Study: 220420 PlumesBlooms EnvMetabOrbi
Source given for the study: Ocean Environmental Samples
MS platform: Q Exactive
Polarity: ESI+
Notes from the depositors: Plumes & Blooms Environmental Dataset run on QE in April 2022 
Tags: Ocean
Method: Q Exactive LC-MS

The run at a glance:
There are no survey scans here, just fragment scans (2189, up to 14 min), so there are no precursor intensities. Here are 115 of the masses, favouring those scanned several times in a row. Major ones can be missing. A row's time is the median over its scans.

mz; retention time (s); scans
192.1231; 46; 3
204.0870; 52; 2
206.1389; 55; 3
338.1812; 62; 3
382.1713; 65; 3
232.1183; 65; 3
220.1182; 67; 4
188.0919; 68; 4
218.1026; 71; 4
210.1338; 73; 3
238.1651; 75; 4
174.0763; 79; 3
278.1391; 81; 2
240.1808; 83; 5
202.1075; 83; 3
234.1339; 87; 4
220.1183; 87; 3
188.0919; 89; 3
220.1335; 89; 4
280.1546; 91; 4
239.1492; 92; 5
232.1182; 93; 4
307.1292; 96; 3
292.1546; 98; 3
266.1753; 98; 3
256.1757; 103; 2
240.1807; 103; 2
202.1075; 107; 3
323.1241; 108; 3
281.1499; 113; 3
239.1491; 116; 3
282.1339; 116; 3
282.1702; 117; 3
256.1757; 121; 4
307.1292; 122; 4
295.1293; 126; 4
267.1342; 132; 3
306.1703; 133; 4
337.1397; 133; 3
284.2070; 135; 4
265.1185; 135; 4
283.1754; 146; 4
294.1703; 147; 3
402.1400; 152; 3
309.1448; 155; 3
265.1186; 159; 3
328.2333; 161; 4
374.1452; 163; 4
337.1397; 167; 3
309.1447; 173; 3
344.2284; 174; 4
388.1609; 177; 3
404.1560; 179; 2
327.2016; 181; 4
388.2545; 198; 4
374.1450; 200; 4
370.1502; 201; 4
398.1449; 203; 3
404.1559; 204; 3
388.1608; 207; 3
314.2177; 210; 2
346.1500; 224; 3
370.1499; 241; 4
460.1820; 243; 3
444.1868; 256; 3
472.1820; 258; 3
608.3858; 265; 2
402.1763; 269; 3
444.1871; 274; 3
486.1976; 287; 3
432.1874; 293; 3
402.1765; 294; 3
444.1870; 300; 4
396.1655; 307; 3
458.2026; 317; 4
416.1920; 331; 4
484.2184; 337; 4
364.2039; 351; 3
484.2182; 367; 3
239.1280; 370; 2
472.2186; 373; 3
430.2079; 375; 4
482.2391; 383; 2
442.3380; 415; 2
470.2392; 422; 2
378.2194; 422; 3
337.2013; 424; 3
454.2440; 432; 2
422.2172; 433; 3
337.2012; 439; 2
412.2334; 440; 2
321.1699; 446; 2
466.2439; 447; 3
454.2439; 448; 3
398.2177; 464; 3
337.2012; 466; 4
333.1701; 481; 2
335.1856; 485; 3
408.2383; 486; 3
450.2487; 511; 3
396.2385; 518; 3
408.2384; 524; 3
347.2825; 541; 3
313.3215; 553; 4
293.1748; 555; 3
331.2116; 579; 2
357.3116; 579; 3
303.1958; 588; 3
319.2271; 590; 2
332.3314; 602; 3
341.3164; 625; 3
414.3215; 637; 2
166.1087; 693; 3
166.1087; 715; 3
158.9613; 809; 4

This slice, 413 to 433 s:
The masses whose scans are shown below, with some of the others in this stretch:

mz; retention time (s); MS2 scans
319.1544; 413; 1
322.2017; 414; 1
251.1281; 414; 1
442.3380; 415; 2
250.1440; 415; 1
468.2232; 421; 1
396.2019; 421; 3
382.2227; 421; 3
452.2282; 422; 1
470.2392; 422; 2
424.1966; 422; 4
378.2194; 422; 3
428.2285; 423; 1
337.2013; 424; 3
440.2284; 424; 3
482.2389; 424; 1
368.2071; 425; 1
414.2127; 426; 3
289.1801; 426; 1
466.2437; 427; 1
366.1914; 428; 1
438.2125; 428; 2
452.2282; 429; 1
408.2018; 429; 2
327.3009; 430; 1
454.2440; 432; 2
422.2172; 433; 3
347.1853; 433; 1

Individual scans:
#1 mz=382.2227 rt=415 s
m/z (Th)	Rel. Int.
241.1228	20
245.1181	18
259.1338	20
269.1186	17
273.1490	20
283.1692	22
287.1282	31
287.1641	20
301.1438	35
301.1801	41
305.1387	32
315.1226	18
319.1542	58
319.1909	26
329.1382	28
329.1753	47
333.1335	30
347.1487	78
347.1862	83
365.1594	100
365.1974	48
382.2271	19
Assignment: C20H32NO6+; most likely C20H28O6 as [M+NH4]+. No structure assigned.
Peak formulas, by exact mass:
269.1186 C17H17O3+
273.1490 C17H21O3+
283.1692 C19H23O2+
287.1282 C17H19O4+
287.1641 C18H23O3+
301.1438 C18H21O4+
301.1801 C19H25O3+
305.1387 C17H21O5+
319.1542 C18H23O5+
319.1909 C19H27O4+ loss of CH5NO2
329.1753 C20H25O4+ loss of 2 H2O + NH3
347.1862 C20H27O5+ loss of H2O + NH3
365.1974 C20H29O6+ loss of NH3
382.2271 C20H32NO6+ (precursor)

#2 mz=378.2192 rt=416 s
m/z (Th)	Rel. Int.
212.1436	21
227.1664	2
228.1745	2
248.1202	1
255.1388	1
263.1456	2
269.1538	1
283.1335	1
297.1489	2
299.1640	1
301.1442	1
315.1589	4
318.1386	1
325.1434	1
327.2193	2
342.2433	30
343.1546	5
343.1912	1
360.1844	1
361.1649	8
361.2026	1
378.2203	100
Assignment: Precursor loses HCl to 342.2433. Ranked ion formulas (unconfirmed): C22H33ClNO2+ 0.18.

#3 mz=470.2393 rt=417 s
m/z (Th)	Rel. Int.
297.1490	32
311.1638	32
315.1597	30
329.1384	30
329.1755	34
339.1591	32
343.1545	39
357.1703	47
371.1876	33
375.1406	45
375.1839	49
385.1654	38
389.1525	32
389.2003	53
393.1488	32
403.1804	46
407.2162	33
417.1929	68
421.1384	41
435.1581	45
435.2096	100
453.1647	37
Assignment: The ion is C23H36NO9+.

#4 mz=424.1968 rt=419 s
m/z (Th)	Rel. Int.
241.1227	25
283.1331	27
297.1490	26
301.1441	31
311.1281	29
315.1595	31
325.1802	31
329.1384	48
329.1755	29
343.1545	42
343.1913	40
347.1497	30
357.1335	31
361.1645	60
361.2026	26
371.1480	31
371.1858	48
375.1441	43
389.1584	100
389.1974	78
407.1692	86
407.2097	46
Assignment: C21H30NO8+; most likely C21H26O8 as [M+NH4]+. No structure assigned.
Peak formulas, by exact mass:
241.1227 C16H17O2+
283.1331 C18H19O3+
297.1490 C19H21O3+
301.1441 C18H21O4+
311.1281 C19H19O4+
315.1595 C19H23O4+
329.1384 C19H21O5+
329.1755 C20H25O4+ loss of CH5NO4
343.1545 C20H23O5+
347.1497 C19H23O6+ loss of C2H7NO2
357.1335 C20H21O6+
361.1645 C20H25O6+ loss of CH5NO2
375.1441 C20H23O7+

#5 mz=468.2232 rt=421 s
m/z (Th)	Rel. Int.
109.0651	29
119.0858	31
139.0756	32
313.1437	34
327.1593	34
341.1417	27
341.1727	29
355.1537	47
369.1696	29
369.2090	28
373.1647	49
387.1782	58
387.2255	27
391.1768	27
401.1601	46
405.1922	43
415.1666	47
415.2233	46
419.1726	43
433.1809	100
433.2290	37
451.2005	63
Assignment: C23H34NO9+; most likely C23H30O9 as [M+NH4]+. No structure assigned. A better scan would help confirm this.
Peak formulas, by exact mass:
109.0651 C7H9O+
119.0858 C9H11+
139.0756 C8H11O2+
327.1593 C20H23O4+
355.1537 C21H23O5+
369.1696 C22H25O5+
373.1647 C21H25O6+
391.1768 C21H27O7+ loss of C2H7NO2
401.1601 C22H25O7+
405.1922 C22H29O7+ loss of CH5NO2

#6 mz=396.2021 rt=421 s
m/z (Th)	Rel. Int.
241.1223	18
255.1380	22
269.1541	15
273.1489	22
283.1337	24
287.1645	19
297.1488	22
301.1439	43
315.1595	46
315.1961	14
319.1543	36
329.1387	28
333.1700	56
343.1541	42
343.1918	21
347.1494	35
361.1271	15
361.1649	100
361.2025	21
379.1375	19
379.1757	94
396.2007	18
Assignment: C20H30NO7+; most likely C20H26O7 as [M+NH4]+. No structure assigned.
Peak formulas, by exact mass:
255.1380 C17H19O2+
269.1541 C18H21O2+
273.1489 C17H21O3+
283.1337 C18H19O3+
287.1645 C18H23O3+
297.1488 C19H21O3+
301.1439 C18H21O4+
315.1595 C19H23O4+
319.1543 C18H23O5+ loss of C2H7NO2
329.1387 C19H21O5+
333.1700 C19H25O5+ loss of CH5NO2
343.1541 C20H23O5+ loss of 2 H2O + NH3
347.1494 C19H23O6+
361.1649 C20H25O6+ loss of H2O + NH3
379.1757 C20H27O7+ loss of NH3
396.2007 C20H30NO7+ (precursor)

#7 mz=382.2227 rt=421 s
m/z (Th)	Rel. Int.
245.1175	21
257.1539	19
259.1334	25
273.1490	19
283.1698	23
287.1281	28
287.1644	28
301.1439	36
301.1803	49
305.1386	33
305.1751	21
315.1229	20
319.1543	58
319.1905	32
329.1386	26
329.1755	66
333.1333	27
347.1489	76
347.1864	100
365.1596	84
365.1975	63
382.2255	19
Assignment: C20H32NO6+; most likely C20H28O6 as [M+NH4]+. No structure assigned.
Peak formulas, by exact mass:
257.1539 C17H21O2+
273.1490 C17H21O3+
283.1698 C19H23O2+
287.1281 C17H19O4+
287.1644 C18H23O3+
301.1439 C18H21O4+
301.1803 C19H25O3+
305.1386 C17H21O5+
305.1751 C18H25O4+ loss of C2H7NO2
319.1543 C18H23O5+
319.1905 C19H27O4+ loss of CH5NO2
329.1755 C20H25O4+ loss of 2 H2O + NH3
347.1864 C20H27O5+ loss of H2O + NH3
365.1975 C20H29O6+ loss of NH3
382.2255 C20H32NO6+ (precursor)

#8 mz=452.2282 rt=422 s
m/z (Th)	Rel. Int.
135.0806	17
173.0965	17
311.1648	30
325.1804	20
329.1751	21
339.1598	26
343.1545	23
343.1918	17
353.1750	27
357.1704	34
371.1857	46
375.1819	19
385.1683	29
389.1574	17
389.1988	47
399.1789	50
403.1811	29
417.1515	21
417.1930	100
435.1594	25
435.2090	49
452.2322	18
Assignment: C23H34NO8+; most likely C23H30O8 as [M+NH4]+. No structure assigned.

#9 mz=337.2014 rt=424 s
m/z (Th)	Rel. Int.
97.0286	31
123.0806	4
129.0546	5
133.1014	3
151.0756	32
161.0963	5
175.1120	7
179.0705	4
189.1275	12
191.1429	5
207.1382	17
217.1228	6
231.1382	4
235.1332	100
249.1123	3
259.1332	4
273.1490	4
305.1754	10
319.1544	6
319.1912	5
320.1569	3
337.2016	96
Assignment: C19H29O5+; most likely C19H28O5 as [M+H]+. No structure assigned.
Peak formulas, by exact mass:
97.0286 C5H5O2+
123.0806 C8H11O+
129.0546 C6H9O3+
151.0756 C9H11O2+
161.0963 C11H13O+
175.1120 C12H15O+
179.0705 C10H11O3+
189.1275 C13H17O+
191.1429 C13H19O+
207.1382 C13H19O2+
217.1228 C14H17O2+
235.1332 C14H19O3+
305.1754 C18H25O4+ loss of CH4O
319.1912 C19H27O4+ loss of H2O
337.2016 C19H29O5+ (precursor)

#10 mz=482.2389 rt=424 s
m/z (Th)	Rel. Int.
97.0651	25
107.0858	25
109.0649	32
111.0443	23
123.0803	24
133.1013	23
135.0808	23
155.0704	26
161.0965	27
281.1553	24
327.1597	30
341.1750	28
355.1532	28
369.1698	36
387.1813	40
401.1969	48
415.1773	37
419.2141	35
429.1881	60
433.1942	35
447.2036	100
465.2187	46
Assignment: C24H36NO9+; most likely C24H32O9 as [M+NH4]+. No structure assigned.
Peak formulas, by exact mass:
97.0651 C6H9O+
107.0858 C8H11+
109.0649 C7H9O+
111.0443 C6H7O2+
123.0803 C8H11O+
133.1013 C10H13+
135.0808 C9H11O+
155.0704 C8H11O3+
161.0965 C11H13O+
341.1750 C21H25O4+
369.1698 C22H25O5+
387.1813 C22H27O6+
401.1969 C23H29O6+

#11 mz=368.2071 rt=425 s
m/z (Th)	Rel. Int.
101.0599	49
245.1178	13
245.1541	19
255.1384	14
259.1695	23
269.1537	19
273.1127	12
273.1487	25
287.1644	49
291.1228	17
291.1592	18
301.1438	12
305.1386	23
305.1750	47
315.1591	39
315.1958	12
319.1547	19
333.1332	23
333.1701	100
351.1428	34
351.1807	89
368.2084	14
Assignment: C19H30NO6+; most likely C19H26O6 as [M+NH4]+. No structure assigned.
Peak formulas, by exact mass:
101.0599 C5H9O2+
245.1541 C16H21O2+
255.1384 C17H19O2+
259.1695 C17H23O2+
269.1537 C18H21O2+
273.1127 C16H17O4+
273.1487 C17H21O3+
287.1644 C18H23O3+
291.1228 C16H19O5+
291.1592 C17H23O4+ loss of C2H7NO2
301.1438 C18H21O4+
305.1386 C17H21O5+
305.1750 C18H25O4+ loss of CH5NO2
315.1591 C19H23O4+ loss of 2 H2O + NH3
319.1547 C18H23O5+
333.1701 C19H25O5+ loss of H2O + NH3
351.1807 C19H27O6+ loss of NH3
368.2084 C19H30NO6+ (precursor)

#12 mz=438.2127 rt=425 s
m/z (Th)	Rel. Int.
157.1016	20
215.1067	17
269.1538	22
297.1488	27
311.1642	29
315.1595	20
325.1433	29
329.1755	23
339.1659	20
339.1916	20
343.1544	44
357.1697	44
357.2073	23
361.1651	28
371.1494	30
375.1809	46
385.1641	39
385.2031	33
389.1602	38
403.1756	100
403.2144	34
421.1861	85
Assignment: C22H32NO8+; most likely C22H28O8 as [M+NH4]+. No structure assigned. Likely class: Prenol lipids.
Peak formulas, by exact mass:
157.1016 C12H13+
215.1067 C14H15O2+
269.1538 C18H21O2+
297.1488 C19H21O3+
311.1642 C20H23O3+
315.1595 C19H23O4+
325.1433 C20H21O4+
329.1755 C20H25O4+
343.1544 C20H23O5+
357.1697 C21H25O5+
361.1651 C20H25O6+ loss of C2H7NO2
371.1494 C21H23O6+
375.1809 C21H27O6+ loss of CH5NO2
385.1641 C22H25O6+ loss of 2 H2O + NH3
389.1602 C21H25O7+
403.1756 C22H27O7+ loss of H2O + NH3
421.1861 C22H29O8+ loss of NH3

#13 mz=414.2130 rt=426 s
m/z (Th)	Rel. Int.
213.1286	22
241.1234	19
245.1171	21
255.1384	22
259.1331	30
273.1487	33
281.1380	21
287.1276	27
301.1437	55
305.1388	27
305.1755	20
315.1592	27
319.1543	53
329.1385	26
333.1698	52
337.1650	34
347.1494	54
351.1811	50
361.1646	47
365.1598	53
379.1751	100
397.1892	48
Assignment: C20H32NO8+; most likely C20H28O8 as [M+NH4]+. No structure assigned.
Peak formulas, by exact mass:
213.1286 C15H17O+
255.1384 C17H19O2+
273.1487 C17H21O3+
281.1380 C15H21O5+
287.1276 C17H19O4+
301.1437 C18H21O4+
305.1388 C17H21O5+
305.1755 C18H25O4+
315.1592 C19H23O4+
319.1543 C18H23O5+
329.1385 C19H21O5+
333.1698 C19H25O5+
337.1650 C18H25O6+ loss of C2H7NO2
347.1494 C19H23O6+
351.1811 C19H27O6+ loss of CH5NO2
361.1646 C20H25O6+ loss of 2 H2O + NH3
365.1598 C19H25O7+
379.1751 C20H27O7+ loss of H2O + NH3

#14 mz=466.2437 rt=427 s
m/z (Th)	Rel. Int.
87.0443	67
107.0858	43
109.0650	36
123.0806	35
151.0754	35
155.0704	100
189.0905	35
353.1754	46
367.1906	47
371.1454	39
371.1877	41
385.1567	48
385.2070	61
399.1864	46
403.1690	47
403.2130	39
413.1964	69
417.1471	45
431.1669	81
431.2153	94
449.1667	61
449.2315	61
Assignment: C24H36NO8+; most likely C24H32O8 as [M+NH4]+. No structure assigned.
Peak formulas, by exact mass:
87.0443 C4H7O2+
107.0858 C8H11+
109.0650 C7H9O+
123.0806 C8H11O+
151.0754 C9H11O2+
155.0704 C8H11O3+
189.0905 C12H13O2+
353.1754 C22H25O4+
367.1906 C23H27O4+
403.2130 C23H31O6+ loss of CH5NO2
413.1964 C24H29O6+ loss of 2 H2O + NH3

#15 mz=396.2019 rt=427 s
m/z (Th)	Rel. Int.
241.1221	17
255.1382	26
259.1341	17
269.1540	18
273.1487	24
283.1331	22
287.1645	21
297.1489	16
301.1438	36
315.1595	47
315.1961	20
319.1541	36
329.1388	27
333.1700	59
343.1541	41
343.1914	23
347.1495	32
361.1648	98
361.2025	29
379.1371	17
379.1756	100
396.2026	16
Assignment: C20H30NO7+; most likely C20H26O7 as [M+NH4]+. No structure assigned.
Peak formulas, by exact mass:
255.1382 C17H19O2+
259.1341 C16H19O3+
269.1540 C18H21O2+
273.1487 C17H21O3+
283.1331 C18H19O3+
287.1645 C18H23O3+
297.1489 C19H21O3+
301.1438 C18H21O4+
315.1595 C19H23O4+
319.1541 C18H23O5+ loss of C2H7NO2
329.1388 C19H21O5+
333.1700 C19H25O5+ loss of CH5NO2
343.1541 C20H23O5+ loss of 2 H2O + NH3
347.1495 C19H23O6+
361.1648 C20H25O6+ loss of H2O + NH3
379.1756 C20H27O7+ loss of NH3
396.2026 C20H30NO7+ (precursor)

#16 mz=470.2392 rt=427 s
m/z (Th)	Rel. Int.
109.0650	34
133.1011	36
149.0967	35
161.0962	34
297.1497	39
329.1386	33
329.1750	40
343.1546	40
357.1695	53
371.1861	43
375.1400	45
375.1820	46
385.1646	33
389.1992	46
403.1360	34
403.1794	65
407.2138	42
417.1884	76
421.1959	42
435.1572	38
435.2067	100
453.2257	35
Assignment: C23H36NO9+; most likely C23H32O9 as [M+NH4]+. No structure assigned.

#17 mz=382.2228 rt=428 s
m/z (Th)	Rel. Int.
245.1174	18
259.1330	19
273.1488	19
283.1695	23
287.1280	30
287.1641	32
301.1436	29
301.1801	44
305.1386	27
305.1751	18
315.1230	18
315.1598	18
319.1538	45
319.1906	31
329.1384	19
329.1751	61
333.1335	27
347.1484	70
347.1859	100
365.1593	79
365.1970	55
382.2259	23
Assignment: C20H32NO6+; most likely C20H28O6 as [M+NH4]+. No structure assigned.
Peak formulas, by exact mass:
273.1488 C17H21O3+
283.1695 C19H23O2+
287.1280 C17H19O4+
287.1641 C18H23O3+
301.1436 C18H21O4+
301.1801 C19H25O3+
305.1386 C17H21O5+
305.1751 C18H25O4+ loss of C2H7NO2
315.1598 C19H23O4+
319.1538 C18H23O5+
319.1906 C19H27O4+ loss of CH5NO2
329.1751 C20H25O4+ loss of 2 H2O + NH3
347.1859 C20H27O5+ loss of H2O + NH3
365.1970 C20H29O6+ loss of NH3
382.2259 C20H32NO6+ (precursor)

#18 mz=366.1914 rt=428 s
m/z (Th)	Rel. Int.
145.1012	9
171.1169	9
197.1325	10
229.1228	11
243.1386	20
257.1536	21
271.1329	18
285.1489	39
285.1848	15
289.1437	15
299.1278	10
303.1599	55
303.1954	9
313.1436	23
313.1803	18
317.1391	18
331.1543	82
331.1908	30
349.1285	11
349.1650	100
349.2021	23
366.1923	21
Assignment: C19H28NO6+; most likely C19H24O6 as [M+NH4]+. No structure assigned.
Peak formulas, by exact mass:
145.1012 C11H13+
171.1169 C13H15+
197.1325 C15H17+
229.1228 C15H17O2+
243.1386 C16H19O2+
257.1536 C17H21O2+
271.1329 C17H19O3+
285.1489 C18H21O3+
289.1437 C17H21O4+ loss of C2H7NO2
299.1278 C18H19O4+
303.1599 C18H23O4+ loss of CH5NO2
313.1436 C19H21O4+ loss of 2 H2O + NH3
317.1391 C18H21O5+
331.1543 C19H23O5+ loss of H2O + NH3
349.1650 C19H25O6+ loss of NH3
366.1923 C19H28NO6+ (precursor)

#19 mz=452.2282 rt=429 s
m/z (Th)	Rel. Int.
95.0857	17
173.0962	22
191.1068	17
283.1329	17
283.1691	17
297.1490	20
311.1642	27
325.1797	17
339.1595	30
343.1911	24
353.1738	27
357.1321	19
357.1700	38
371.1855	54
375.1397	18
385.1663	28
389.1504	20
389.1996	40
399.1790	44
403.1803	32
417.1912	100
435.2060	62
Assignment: C23H34NO8+; most likely C23H30O8 as [M+NH4]+. No structure assigned.
Peak formulas, by exact mass:
95.0857 C7H11+
173.0962 C12H13O+
191.1068 C12H15O2+
283.1691 C19H23O2+
311.1642 C20H23O3+
325.1797 C21H25O3+
339.1595 C21H23O4+
343.1911 C21H27O4+
357.1700 C21H25O5+
371.1855 C22H27O5+
385.1663 C22H25O6+
417.1912 C23H29O7+ loss of H2O + NH3

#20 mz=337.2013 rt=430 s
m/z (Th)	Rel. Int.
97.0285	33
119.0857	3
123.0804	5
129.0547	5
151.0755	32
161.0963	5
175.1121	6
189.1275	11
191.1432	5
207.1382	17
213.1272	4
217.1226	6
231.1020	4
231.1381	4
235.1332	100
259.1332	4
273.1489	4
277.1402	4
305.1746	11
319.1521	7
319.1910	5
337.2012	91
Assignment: The ion is C19H29O5+.
Peak formulas, by exact mass:
97.0285 C5H5O2+
123.0804 C8H11O+
129.0547 C6H9O3+
151.0755 C9H11O2+
161.0963 C11H13O+
175.1121 C12H15O+
189.1275 C13H17O+
191.1432 C13H19O+
207.1382 C13H19O2+
217.1226 C14H17O2+
235.1332 C14H19O3+
259.1332 C16H19O3+
273.1489 C17H21O3+
305.1746 C18H25O4+ loss of CH4O
319.1910 C19H27O4+ loss of H2O
337.2012 C19H29O5+ (precursor)

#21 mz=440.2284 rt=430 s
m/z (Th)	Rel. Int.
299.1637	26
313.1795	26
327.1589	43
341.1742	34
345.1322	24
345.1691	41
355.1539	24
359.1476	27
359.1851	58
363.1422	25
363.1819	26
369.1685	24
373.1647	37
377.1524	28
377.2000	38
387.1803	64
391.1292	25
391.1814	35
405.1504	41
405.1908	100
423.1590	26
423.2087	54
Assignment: C22H34NO8+; most likely C22H30O8 as [M+NH4]+. No structure assigned.
Peak formulas, by exact mass:
299.1637 C19H23O3+
313.1795 C20H25O3+
327.1589 C20H23O4+
341.1742 C21H25O4+
345.1691 C20H25O5+
355.1539 C21H23O5+
359.1851 C21H27O5+
373.1647 C21H25O6+
387.1803 C22H27O6+ loss of 2 H2O + NH3
405.1908 C22H29O7+ loss of H2O + NH3

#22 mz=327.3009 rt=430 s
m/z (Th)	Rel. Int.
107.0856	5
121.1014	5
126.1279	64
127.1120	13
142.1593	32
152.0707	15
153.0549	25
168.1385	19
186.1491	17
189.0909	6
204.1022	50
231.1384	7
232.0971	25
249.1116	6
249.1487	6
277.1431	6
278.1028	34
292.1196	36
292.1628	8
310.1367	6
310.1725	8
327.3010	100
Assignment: Best ion formula, uncertain: C19H39N2O2+. A better scan would help confirm this.

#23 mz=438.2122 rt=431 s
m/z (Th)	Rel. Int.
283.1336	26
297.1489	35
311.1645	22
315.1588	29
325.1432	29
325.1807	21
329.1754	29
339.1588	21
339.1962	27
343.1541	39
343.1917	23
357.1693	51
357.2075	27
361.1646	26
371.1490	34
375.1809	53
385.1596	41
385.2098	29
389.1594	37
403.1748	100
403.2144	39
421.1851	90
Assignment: The ion is C22H32NO8+.
Peak formulas, by exact mass:
297.1489 C19H21O3+
311.1645 C20H23O3+
315.1588 C19H23O4+
325.1432 C20H21O4+
325.1807 C21H25O3+
329.1754 C20H25O4+
339.1588 C21H23O4+
343.1541 C20H23O5+
343.1917 C21H27O4+ loss of CH5NO4
357.1693 C21H25O5+
361.1646 C20H25O6+ loss of C2H7NO2
371.1490 C21H23O6+
375.1809 C21H27O6+ loss of CH5NO2
385.2098 C19H31NO7+•
389.1594 C21H25O7+
403.1748 C22H27O7+ loss of H2O + NH3
421.1851 C22H29O8+ loss of NH3

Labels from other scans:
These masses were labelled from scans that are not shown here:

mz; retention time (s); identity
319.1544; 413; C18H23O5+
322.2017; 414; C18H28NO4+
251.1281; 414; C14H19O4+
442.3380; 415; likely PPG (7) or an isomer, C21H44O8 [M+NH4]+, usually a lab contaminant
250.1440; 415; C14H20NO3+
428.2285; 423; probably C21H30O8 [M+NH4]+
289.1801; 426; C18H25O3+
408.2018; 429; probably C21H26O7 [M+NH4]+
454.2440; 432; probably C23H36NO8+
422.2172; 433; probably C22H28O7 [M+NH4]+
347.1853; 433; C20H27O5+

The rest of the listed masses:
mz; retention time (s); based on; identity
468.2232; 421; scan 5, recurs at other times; probably C23H30O9 [M+NH4]+ (perhaps background, or a peak's tail)
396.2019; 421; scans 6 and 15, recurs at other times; probably C20H26O7 [M+NH4]+ (perhaps background, or a peak's tail)
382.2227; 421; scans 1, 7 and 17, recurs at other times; probably C20H28O6 [M+NH4]+ (perhaps background, or a peak's tail)
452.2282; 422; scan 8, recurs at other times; probably C23H30O8 [M+NH4]+ (perhaps background, or a peak's tail)
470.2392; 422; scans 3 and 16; probably C23H32O9 [M+NH4]+
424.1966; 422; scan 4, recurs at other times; probably C21H26O8 [M+NH4]+ (perhaps background, or a peak's tail)
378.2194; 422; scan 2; unknown
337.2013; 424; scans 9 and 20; probably C19H28O5 [M+H]+
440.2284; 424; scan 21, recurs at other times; probably C22H30O8 [M+NH4]+ (perhaps background, or a peak's tail)
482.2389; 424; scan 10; probably C24H32O9 [M+NH4]+
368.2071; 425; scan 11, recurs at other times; probably C19H26O6 [M+NH4]+ (perhaps background, or a peak's tail)
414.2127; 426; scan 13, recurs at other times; probably C20H28O8 [M+NH4]+ (perhaps background, or a peak's tail)
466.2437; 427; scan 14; probably C24H32O8 [M+NH4]+
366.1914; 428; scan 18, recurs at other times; probably C19H24O6 [M+NH4]+ (perhaps background, or a peak's tail)
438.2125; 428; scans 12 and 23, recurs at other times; probably C22H28O8 [M+NH4]+ (perhaps background, or a peak's tail)
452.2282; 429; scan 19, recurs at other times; probably C23H30O8 [M+NH4]+ (perhaps background, or a peak's tail)
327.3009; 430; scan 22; tentatively C19H39N2O2+